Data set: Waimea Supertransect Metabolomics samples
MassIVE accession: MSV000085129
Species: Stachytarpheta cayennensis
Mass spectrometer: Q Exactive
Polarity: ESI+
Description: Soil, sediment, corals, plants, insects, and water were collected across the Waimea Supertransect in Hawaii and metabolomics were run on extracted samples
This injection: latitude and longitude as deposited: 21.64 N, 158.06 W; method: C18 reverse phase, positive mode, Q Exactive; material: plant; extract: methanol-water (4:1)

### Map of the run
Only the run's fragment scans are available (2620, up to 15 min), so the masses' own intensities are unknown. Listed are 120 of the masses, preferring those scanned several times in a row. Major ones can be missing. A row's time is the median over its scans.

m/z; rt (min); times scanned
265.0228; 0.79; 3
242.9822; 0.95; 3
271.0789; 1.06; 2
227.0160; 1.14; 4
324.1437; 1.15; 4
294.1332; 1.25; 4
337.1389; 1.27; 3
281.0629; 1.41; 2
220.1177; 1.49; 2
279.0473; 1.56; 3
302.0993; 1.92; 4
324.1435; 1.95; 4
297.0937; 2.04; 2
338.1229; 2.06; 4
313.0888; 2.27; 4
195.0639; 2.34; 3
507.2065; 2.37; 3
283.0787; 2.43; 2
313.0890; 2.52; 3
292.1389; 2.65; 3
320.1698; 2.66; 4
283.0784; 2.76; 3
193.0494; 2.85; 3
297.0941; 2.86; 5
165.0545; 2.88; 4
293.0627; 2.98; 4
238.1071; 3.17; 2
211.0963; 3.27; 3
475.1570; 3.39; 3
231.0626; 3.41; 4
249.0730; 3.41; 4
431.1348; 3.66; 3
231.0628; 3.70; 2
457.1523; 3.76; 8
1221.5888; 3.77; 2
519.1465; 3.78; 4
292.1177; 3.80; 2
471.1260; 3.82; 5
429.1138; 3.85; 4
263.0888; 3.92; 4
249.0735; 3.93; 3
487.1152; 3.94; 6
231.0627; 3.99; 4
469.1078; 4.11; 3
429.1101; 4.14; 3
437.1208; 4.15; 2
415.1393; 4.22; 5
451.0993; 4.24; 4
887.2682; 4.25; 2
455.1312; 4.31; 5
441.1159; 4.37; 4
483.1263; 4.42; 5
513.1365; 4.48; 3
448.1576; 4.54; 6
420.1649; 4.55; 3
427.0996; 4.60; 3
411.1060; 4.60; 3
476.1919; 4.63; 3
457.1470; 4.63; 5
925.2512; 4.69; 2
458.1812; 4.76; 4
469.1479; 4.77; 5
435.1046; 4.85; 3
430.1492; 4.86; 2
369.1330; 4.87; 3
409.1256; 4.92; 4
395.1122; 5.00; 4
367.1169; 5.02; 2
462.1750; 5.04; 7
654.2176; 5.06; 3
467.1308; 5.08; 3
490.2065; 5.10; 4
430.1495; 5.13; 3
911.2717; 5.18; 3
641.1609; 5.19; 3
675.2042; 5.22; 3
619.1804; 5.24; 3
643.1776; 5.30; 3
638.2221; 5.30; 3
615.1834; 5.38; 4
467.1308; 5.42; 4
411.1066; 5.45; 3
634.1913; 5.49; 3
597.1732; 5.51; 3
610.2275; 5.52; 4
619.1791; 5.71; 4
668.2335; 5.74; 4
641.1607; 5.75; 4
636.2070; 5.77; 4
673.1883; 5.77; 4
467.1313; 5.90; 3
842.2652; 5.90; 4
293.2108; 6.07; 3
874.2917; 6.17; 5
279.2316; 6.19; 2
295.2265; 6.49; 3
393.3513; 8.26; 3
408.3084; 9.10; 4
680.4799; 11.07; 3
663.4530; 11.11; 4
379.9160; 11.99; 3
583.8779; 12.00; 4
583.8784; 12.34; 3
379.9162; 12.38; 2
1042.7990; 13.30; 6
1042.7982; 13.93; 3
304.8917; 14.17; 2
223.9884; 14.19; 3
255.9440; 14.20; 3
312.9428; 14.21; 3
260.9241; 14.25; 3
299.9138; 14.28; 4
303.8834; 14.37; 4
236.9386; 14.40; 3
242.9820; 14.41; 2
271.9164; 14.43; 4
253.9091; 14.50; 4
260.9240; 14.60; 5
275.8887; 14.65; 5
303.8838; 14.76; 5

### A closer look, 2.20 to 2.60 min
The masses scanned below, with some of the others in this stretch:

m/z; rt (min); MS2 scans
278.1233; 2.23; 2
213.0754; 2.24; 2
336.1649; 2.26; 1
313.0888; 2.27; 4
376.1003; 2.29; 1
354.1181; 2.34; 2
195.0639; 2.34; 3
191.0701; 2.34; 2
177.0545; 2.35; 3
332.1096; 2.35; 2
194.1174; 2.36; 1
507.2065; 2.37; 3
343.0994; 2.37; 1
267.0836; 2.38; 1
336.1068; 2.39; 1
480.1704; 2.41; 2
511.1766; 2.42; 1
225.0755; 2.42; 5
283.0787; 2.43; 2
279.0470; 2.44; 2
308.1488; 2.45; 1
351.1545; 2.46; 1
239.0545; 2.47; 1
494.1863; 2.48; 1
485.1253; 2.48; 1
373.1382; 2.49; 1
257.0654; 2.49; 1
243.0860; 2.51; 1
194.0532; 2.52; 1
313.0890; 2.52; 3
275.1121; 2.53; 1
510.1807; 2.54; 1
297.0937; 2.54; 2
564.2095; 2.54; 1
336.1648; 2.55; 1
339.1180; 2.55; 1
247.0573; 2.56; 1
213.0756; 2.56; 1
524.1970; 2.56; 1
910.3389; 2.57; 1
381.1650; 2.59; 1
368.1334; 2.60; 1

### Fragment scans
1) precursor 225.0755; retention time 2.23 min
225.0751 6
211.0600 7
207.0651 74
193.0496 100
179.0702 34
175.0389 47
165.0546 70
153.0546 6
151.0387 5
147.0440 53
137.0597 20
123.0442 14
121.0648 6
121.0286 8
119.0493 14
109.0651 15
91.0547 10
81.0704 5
C11H13O5+; most likely C11H12O5 as [M+H]+. No structure assigned.
Structure candidates for C11H12O5 [M+H]+, most likely first: 0.07 COC1OC(=O)c2c(O)c(C)c(O)c(C)c21 (in silico) | 0.06 COC(=O)C1=COC2OCC34OC3CC1C24 | 0.04 COC(=O)c1c(C)cc(=O)c(O)c(O)c1C | 0.83 something else
Fragment ions: 225.0751: precursor | 211.0600: C10H11O5+ loss of CH2 | 207.0651: C11H11O4+ loss of H2O | 193.0496: C10H9O4+ loss of CH4O | 179.0702: C10H11O3+ loss of CH2O2 | 175.0389: C10H7O3+ | 165.0546: C9H9O3+ loss of C2H4O2 | 153.0546: C8H9O3+ loss of C3H4O2 | 151.0387: C8H7O3+ loss of C3H6O2 | 147.0440: C9H7O2+ loss of C2H6O3 | 137.0597: C8H9O2+ loss of C3H4O3 | 123.0442: C7H7O2+ | 121.0648: C8H9O+ | 121.0286: C7H5O2+ | 119.0493: C8H7O+ | 109.0651: C7H9O+ | 91.0547: C7H7+ | 81.0704: C6H9+

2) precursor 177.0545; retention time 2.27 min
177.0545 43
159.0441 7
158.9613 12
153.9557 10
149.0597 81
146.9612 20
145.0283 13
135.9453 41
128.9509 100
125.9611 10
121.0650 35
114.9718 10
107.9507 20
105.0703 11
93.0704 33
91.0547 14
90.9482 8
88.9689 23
Tentative composition C10H9O3+. Some main peaks are unassigned, so the spectrum may be mixed.

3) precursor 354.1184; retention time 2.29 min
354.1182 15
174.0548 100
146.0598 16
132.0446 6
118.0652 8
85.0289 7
C16H20NO8+; most likely C16H19NO8 as [M+H]+. No structure assigned.
Structure candidates for C16H19NO8 [M+H]+, most likely first: 0.13 O=C(O)C(OC1OC(CO)C(O)C(O)C1O)c1c[nH]c2ccccc12 (in silico) | 0.09 2-oxindole-3-acetyl-glucose, O=C(CC1C(=O)Nc2ccccc21)OC1OC(CO)C(O)C(O)C1O | 0.09 O=C(O)Cc1cn(OC2OC(CO)C(O)C(O)C2O)c2ccccc12 | 0.69 something else
Fragment ions: 354.1182: precursor | 174.0548: C10H8NO2+ | 146.0598: C9H8NO+ | 132.0446: C8H6NO+ | 118.0652: C8H8N+ | 85.0289: C4H5O2+

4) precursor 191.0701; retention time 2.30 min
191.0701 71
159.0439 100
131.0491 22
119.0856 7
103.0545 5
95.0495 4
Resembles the [M+H-H2O]+ spectrum of Sinapyl alcohol (COc1cc(C=CCO)cc(OC)c1O, m/z 193.0859); the precursor differs by -H2. That gives C11H11O3+. The formula is firmer than the structure.
Fragment ions: 191.0701: precursor | 159.0439: C10H7O2+ loss of CH4O | 131.0491: C9H7O+ loss of C2H4O2 | 119.0856: C9H11+ loss of C2O3 | 103.0545: C8H7+ loss of C3H4O3 | 95.0495: C6H7O+ loss of C5H4O2

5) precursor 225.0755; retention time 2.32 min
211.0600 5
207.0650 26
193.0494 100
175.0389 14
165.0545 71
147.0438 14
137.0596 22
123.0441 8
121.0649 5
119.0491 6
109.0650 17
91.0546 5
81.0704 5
Composition C11H13O5+; not identified further.
Fragment ions: 211.0600: C10H11O5+ loss of CH2 | 207.0650: C11H11O4+ loss of H2O | 193.0494: C10H9O4+ loss of CH4O | 175.0389: C10H7O3+ | 165.0545: C9H9O3+ loss of C2H4O2 | 147.0438: C9H7O2+ loss of C2H6O3 | 137.0596: C8H9O2+ loss of C3H4O3 | 123.0441: C7H7O2+ | 121.0649: C8H9O+ | 119.0491: C8H7O+ | 109.0650: C7H9O+ | 91.0546: C7H7+ | 81.0704: C6H9+

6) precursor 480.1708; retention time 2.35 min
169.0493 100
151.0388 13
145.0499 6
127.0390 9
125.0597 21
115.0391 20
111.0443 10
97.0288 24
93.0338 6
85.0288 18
C19H30NO13+; most likely C19H26O13 as [M+NH4]+. No structure assigned. Likely class: Tannins.
Fragment ions: 169.0493: C8H9O4+ | 151.0388: C8H7O3+ | 145.0499: C6H9O4+ | 127.0390: C6H7O3+ | 125.0597: C7H9O2+ | 115.0391: C5H7O3+ | 111.0443: C6H7O2+ | 97.0288: C5H5O2+ | 93.0338: C6H5O+ | 85.0288: C4H5O2+

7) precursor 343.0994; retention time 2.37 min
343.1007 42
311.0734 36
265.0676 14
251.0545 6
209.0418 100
C13H20NaO9+; most likely C13H20O9 as [M+Na]+. No structure assigned.
Structure candidates for C13H20O9 [M+Na]+, most likely first: 0.07 COC1OC(CO)C(OC(C)=O)C(OC(C)=O)C1OC(C)=O | 0.05 COC1OC(COC(C)=O)C(O)C(OC(C)=O)C1OC(C)=O | 0.04 COC1(C(C)=O)OC(CO)C(O)C(O)C1(OC(C)=O)C(C)=O | 0.84 something else
Fragment ions: 343.1007: precursor | 311.0734: C12H16NaO8+ loss of CH4O | 209.0418: C8H10NaO5+

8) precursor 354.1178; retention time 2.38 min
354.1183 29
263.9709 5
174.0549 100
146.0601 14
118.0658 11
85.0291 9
Composition C16H20NO8+; not identified further.
Fragment ions: 354.1183: precursor | 174.0549: C10H8NO2+ | 146.0601: C9H8NO+ | 118.0658: C8H8N+ | 85.0291: C4H5O2+

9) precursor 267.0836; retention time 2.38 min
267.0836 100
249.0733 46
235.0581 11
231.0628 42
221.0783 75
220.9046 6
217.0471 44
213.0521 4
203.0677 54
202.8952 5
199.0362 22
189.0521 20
Composition C11H16NaO6+; not identified further. Another ion of the same compound would help confirm this.
Fragment ions: 267.0836: precursor | 249.0733: C11H14NaO5+ loss of H2O | 235.0581: C10H12NaO5+ loss of CH4O | 221.0783: C10H14NaO4+ loss of CH2O2 | 203.0677: C10H12NaO3+ loss of CH2O2 + H2O | 189.0521: C9H10NaO3+ loss of C2H6O3

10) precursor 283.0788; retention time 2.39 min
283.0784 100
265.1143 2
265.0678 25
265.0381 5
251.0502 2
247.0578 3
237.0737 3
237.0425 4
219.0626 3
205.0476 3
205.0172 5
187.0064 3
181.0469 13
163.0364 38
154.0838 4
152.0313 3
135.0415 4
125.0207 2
C11H16NaO7+; most likely C11H16O7 as [M+Na]+. No structure assigned. Likely class: Prenol lipids.
Fragment ions: 283.0784: precursor | 265.0678: C11H14NaO6+ loss of H2O | 237.0737: C10H14NaO5+ loss of CH2O2 | 219.0626: C10H12NaO4+ loss of CH2O2 + H2O | 205.0476: C9H10NaO4+ loss of C2H6O3 | 181.0469: C7H10NaO4+ | 163.0364: C7H8NaO3+ | 135.0415: C6H8NaO2+ | 125.0207: C4H6NaO3+

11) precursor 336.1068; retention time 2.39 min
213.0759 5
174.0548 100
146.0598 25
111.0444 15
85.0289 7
C16H18NO7+; most likely C16H17NO7 as [M+H]+. No structure assigned.
Structure candidates, most likely first: 0.13 O=C(OC1OC(CO)C(O)C(O)C1O)c1ccc2ccccc2n1 as [M+H]+ (in silico) | 0.05 2-oxindole-3-acetyl-glucose, O=C(CC1C(=O)Nc2ccccc21)OC1OC(CO)C(O)C(O)C1O as [M+H-H2O]+ | 0.82 something else
Fragment ions: 213.0759: C10H13O5+ | 174.0548: C10H8NO2+ | 146.0598: C9H8NO+ | 111.0444: C6H7O2+ | 85.0289: C4H5O2+

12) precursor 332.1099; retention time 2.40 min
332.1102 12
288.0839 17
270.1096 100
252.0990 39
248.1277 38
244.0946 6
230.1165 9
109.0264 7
Tentative composition C15H19NNaO6+.
Fragment ions: 332.1102: precursor | 288.0839: C13H15NNaO5+ loss of C2H4O | 270.1096: C14H17NNaO3+ loss of CH2O3 | 252.0990: C13H16O5+• | 248.1277: C14H18NO3+ loss of CHNaO3 | 244.0946: C12H15NNaO3+ loss of C3H4O3 | 230.1165: C12H17NNaO2+ | 109.0264: C4H6NaO2+

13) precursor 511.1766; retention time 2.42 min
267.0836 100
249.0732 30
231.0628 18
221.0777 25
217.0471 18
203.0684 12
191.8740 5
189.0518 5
Composition C22H32NaO12+; not identified further.
Fragment ions: 267.0836: C11H16NaO6+ | 249.0732: C11H14NaO5+ | 231.0628: C11H12NaO4+ | 217.0471: C10H10NaO4+ | 203.0684: C10H12NaO3+ | 189.0518: C9H10NaO3+

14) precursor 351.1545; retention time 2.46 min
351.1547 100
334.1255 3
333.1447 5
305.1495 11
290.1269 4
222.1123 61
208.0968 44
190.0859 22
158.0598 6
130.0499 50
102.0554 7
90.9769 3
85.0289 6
Tentative composition C17H23N2O6+. Likely class: Carboxylic acids and derivatives.
Fragment ions: 351.1547: precursor | 333.1447: C17H21N2O5+ loss of H2O | 305.1495: C16H21N2O4+ loss of CH2O2 | 222.1123: C12H16NO3+ | 208.0968: C11H14NO3+ | 190.0859: C11H12NO2+ | 158.0598: C10H8NO+ | 130.0499: C5H8NO3+ | 102.0554: C4H8NO2+ | 85.0289: C4H5O2+

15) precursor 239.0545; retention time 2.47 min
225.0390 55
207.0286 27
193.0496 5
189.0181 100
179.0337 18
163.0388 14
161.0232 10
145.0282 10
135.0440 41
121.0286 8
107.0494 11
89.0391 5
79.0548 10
C11H11O6+; most likely C11H10O6 as [M+H]+. No structure assigned.
Structure candidates for C11H10O6 [M+H]+, most likely first: 0.26 COC(=O)C1=CC2C(=O)OC1C1OC(=O)CC21 | 0.07 COC(=O)C1=CC2OC(=O)C1C1CC(=O)OC21 | 0.07 COC12OC3C4OC(=O)C1C4C1C3OC(=O)C12 | 0.60 something else
Fragment ions: 225.0390: C10H9O6+ loss of CH2 | 207.0286: C10H7O5+ loss of CH4O | 193.0496: C10H9O4+ loss of CH2O2 | 179.0337: C9H7O4+ loss of C2H4O2 | 163.0388: C9H7O3+ loss of C2H4O3 | 161.0232: C9H5O3+ loss of C2H6O3 | 145.0282: C9H5O2+ loss of C2H6O4 | 135.0440: C8H7O2+ | 121.0286: C7H5O2+ | 107.0494: C7H7O+ | 89.0391: C7H5+ | 79.0548: C6H7+

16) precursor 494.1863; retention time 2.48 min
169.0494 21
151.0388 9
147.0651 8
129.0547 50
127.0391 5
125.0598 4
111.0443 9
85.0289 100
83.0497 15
[M+NH4]+ of C20H28O13; a weak lead is COc1cc(C(=O)O)ccc1OC1OC(CO)C(O)C(O)C1OC1OC(C)C(O)C(O)C1O or something close to it. Likely class: Tannins.
Fragment ions: 169.0494: C8H9O4+ | 151.0388: C8H7O3+ | 147.0651: C6H11O4+ | 129.0547: C6H9O3+ | 127.0391: C6H7O3+ | 125.0598: C7H9O2+ | 111.0443: C6H7O2+ | 85.0289: C4H5O2+ | 83.0497: C5H7O+

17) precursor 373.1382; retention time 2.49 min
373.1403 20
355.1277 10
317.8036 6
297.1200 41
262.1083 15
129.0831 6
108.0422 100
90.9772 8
Tentative composition C17H22N2NaO6+. Another ion of the same compound would help confirm this.
Fragment ions: 373.1403: precursor | 355.1277: C17H20N2NaO5+ loss of H2O | 262.1083: C14H16NO4+ | 108.0422: C4H7NNaO+

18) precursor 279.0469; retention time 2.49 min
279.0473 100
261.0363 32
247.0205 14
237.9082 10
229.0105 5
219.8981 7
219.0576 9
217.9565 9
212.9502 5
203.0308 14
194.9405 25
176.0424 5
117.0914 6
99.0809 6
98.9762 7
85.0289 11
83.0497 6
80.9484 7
Composition C11H12NaO7+; not identified further. This scan alone may not settle the call.

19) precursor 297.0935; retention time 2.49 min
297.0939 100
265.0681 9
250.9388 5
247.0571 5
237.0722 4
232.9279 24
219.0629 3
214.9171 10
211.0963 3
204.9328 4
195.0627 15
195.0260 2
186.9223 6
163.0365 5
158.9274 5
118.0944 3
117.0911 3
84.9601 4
C12H18NaO7+; most likely C12H18O7 as [M+Na]+. No structure assigned.

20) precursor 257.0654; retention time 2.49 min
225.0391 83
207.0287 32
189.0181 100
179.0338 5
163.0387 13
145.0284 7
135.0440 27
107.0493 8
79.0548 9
C11H13O7+; most likely C11H12O7 as [M+H]+. No structure assigned.
Fragment ions: 225.0391: C10H9O6+ loss of CH4O | 207.0287: C10H7O5+ | 179.0338: C9H7O4+ loss of C2H6O3 | 163.0387: C9H7O3+ loss of C2H6O4 | 145.0284: C9H5O2+ | 135.0440: C8H7O2+ | 107.0493: C7H7O+ | 79.0548: C6H7+

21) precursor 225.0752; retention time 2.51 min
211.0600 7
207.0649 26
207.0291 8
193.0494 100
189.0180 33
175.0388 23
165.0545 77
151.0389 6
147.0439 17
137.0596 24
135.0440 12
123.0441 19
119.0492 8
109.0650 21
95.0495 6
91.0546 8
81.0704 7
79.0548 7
C11H13O5+; most likely C11H12O5 as [M+H]+. No structure assigned.
Structure candidates for C11H12O5 [M+H]+, most likely first: 0.07 COC1OC(=O)c2c(O)c(C)c(O)c(C)c21 (in silico) | 0.06 COC(=O)C1=COC2OCC34OC3CC1C24 | 0.04 COC(=O)c1c(C)cc(=O)c(O)c(O)c1C | 0.83 something else
Fragment ions: 211.0600: C10H11O5+ loss of CH2 | 207.0649: C11H11O4+ loss of H2O | 193.0494: C10H9O4+ loss of CH4O | 175.0388: C10H7O3+ | 165.0545: C9H9O3+ loss of C2H4O2 | 151.0389: C8H7O3+ loss of C3H6O2 | 147.0439: C9H7O2+ loss of C2H6O3 | 137.0596: C8H9O2+ loss of C3H4O3 | 135.0440: C8H7O2+ loss of C3H6O3 | 123.0441: C7H7O2+ | 119.0492: C8H7O+ | 109.0650: C7H9O+ | 95.0495: C6H7O+ | 91.0546: C7H7+ | 81.0704: C6H9+ | 79.0548: C6H7+

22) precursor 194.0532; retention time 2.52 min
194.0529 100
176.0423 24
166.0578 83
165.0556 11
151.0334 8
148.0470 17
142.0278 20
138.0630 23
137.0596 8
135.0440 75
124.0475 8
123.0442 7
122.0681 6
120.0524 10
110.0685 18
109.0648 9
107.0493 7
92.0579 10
Tentative composition C10H9O4+. The selected precursor is its M+1 isotope peak.

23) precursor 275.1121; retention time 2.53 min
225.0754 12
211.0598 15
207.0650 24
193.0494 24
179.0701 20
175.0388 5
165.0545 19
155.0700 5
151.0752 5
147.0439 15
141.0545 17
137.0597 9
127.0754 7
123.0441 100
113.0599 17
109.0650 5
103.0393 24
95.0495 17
Appears at about the same time as scan 19, and the two masses fit one molecule, C12H18O7, as [M+Na]+ there and [M+H]+ here. That would make the ion C12H19O7+.
Fragment ions: 225.0754: C11H13O5+ | 211.0598: C10H11O5+ | 207.0650: C11H11O4+ | 193.0494: C10H9O4+ | 179.0701: C10H11O3+ | 175.0388: C10H7O3+ | 165.0545: C9H9O3+ | 155.0700: C8H11O3+ | 151.0752: C9H11O2+ | 147.0439: C9H7O2+ | 141.0545: C7H9O3+ | 137.0597: C8H9O2+ | 127.0754: C7H11O2+ | 123.0441: C7H7O2+ | 113.0599: C6H9O2+ | 109.0650: C7H9O+ | 103.0393: C4H7O3+ | 95.0495: C6H7O+

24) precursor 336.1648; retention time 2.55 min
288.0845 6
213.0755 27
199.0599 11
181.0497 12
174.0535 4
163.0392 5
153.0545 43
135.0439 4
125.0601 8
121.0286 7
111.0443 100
Fragments with one fitting formula: 125.0601 C7H9O2+, 111.0443 C6H7O2+.

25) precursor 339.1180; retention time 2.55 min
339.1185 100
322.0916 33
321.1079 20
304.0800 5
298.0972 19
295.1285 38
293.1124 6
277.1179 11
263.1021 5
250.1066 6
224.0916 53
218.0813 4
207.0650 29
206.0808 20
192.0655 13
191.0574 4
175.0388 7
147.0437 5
Composition C15H19N2O7+; not identified further. Likely class: Carboxylic acids and derivatives.
Fragment ions: 339.1185: precursor | 321.1079: C15H17N2O6+ loss of H2O | 295.1285: C14H19N2O5+ loss of CO2 | 277.1179: C14H17N2O4+ loss of CH2O3 | 224.0916: C11H14NO4+ | 218.0813: C12H12NO3+ | 207.0650: C11H11O4+ | 206.0808: C11H12NO3+ | 192.0655: C10H10NO3+ | 175.0388: C10H7O3+ | 147.0437: C9H7O2+

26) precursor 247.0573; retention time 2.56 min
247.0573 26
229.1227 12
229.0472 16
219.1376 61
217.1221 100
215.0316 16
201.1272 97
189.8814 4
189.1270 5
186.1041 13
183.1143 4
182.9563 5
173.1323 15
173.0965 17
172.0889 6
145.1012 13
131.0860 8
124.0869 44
Composition C11H12NaO5+; not identified further. Another ion of the same compound would help confirm this. Some main peaks are unassigned, so the spectrum may be mixed.

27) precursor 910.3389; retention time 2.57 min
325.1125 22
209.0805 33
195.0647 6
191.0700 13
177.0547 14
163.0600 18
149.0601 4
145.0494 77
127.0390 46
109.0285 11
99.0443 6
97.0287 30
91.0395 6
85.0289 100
C35H60NO26+; most likely C35H56O26 as [M+NH4]+. No structure assigned.
Fragment ions: 209.0805: C11H13O4+ | 195.0647: C10H11O4+ | 191.0700: C11H11O3+ | 177.0547: C10H9O3+ | 163.0600: C6H11O5+ | 149.0601: C9H9O2+ | 145.0494: C6H9O4+ | 127.0390: C6H7O3+ | 109.0285: C6H5O2+ | 99.0443: C5H7O2+ | 97.0287: C5H5O2+ | 91.0395: C3H7O3+ | 85.0289: C4H5O2+

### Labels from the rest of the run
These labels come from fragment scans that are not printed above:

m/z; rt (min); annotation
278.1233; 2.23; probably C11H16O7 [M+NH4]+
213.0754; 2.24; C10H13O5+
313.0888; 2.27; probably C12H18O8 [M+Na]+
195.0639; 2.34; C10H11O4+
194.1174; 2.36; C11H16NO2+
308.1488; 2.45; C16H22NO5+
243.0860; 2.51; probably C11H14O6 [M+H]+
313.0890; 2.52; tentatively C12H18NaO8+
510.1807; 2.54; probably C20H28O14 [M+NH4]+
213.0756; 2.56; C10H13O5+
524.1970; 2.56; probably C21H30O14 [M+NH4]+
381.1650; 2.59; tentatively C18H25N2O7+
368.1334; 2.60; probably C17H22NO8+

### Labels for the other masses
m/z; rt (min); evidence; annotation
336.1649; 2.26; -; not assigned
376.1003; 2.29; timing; probably [M+Na]+ of the molecule that gives 354.1181 (C16H19NO8)
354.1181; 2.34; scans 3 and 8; probably C16H19NO8 [M+H]+
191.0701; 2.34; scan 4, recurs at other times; C11H11O3+ (perhaps background, or a peak's tail)
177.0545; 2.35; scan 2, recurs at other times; tentatively C10H9O3+ (the spectrum may be mixed) (perhaps background, or a peak's tail)
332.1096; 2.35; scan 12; tentatively C15H19NNaO6+
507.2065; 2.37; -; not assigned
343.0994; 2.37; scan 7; probably C13H20O9 [M+Na]+
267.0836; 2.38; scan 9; probably C11H16NaO6+
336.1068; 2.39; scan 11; probably C16H17NO7 [M+H]+
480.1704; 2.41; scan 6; probably C19H26O13 [M+NH4]+
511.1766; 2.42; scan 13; C22H32NaO12+
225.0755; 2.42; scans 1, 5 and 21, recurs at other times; probably C11H12O5 [M+H]+ (perhaps background, or a peak's tail)
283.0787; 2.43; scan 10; probably C11H16O7 [M+Na]+
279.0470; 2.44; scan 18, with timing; probably [M+Na]+ of the molecule that gives 257.0654 (C11H12O7)
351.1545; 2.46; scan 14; tentatively C17H23N2O6+
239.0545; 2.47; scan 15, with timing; probably [M+H-H2O]+ of the molecule that gives 257.0654 (C11H12O7)
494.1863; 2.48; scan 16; tentatively COc1cc(C(=O)O)ccc1OC1OC(CO)C(O)C(O)C1OC1OC(C)C(O)C(O)C1O or an isomer, C20H28O13 [M+NH4]+
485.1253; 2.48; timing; probably [M+Na]+ of the molecule that gives 480.1704 (C19H26O13)
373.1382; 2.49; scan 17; tentatively C17H22N2NaO6+
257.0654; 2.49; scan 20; probably C11H12O7 [M+H]+
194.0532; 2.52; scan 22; perhaps an isotope peak of C10H9O4+
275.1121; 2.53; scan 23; probably C12H18O7 [M+H]+
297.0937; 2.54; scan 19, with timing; probably [M+Na]+ of the molecule that gives 275.1121 (C12H18O7)
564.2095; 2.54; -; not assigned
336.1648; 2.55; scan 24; not assigned
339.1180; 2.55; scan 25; C15H19N2O7+
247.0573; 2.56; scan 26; probably C11H12NaO5+ (the spectrum may be mixed)
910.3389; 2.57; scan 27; probably C35H56O26 [M+NH4]+

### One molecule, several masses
- At 2.34 min, 2 masses probably come from one molecule, C16H19NO8: 354.1181 [M+H]+ and 376.1003 [M+Na]+.
- At 2.41 min, 2 masses probably come from one molecule, C19H26O13: 480.1704 [M+NH4]+ and 485.1253 [M+Na]+.
- At 2.49 min, 3 masses probably come from one molecule, C11H12O7: 257.0654 [M+H]+, 279.0470 [M+Na]+ and 239.0545 [M+H-H2O]+.
- At 2.53 min, 2 masses probably come from one molecule, C12H18O7: 275.1121 [M+H]+ and 297.0937 [M+Na]+.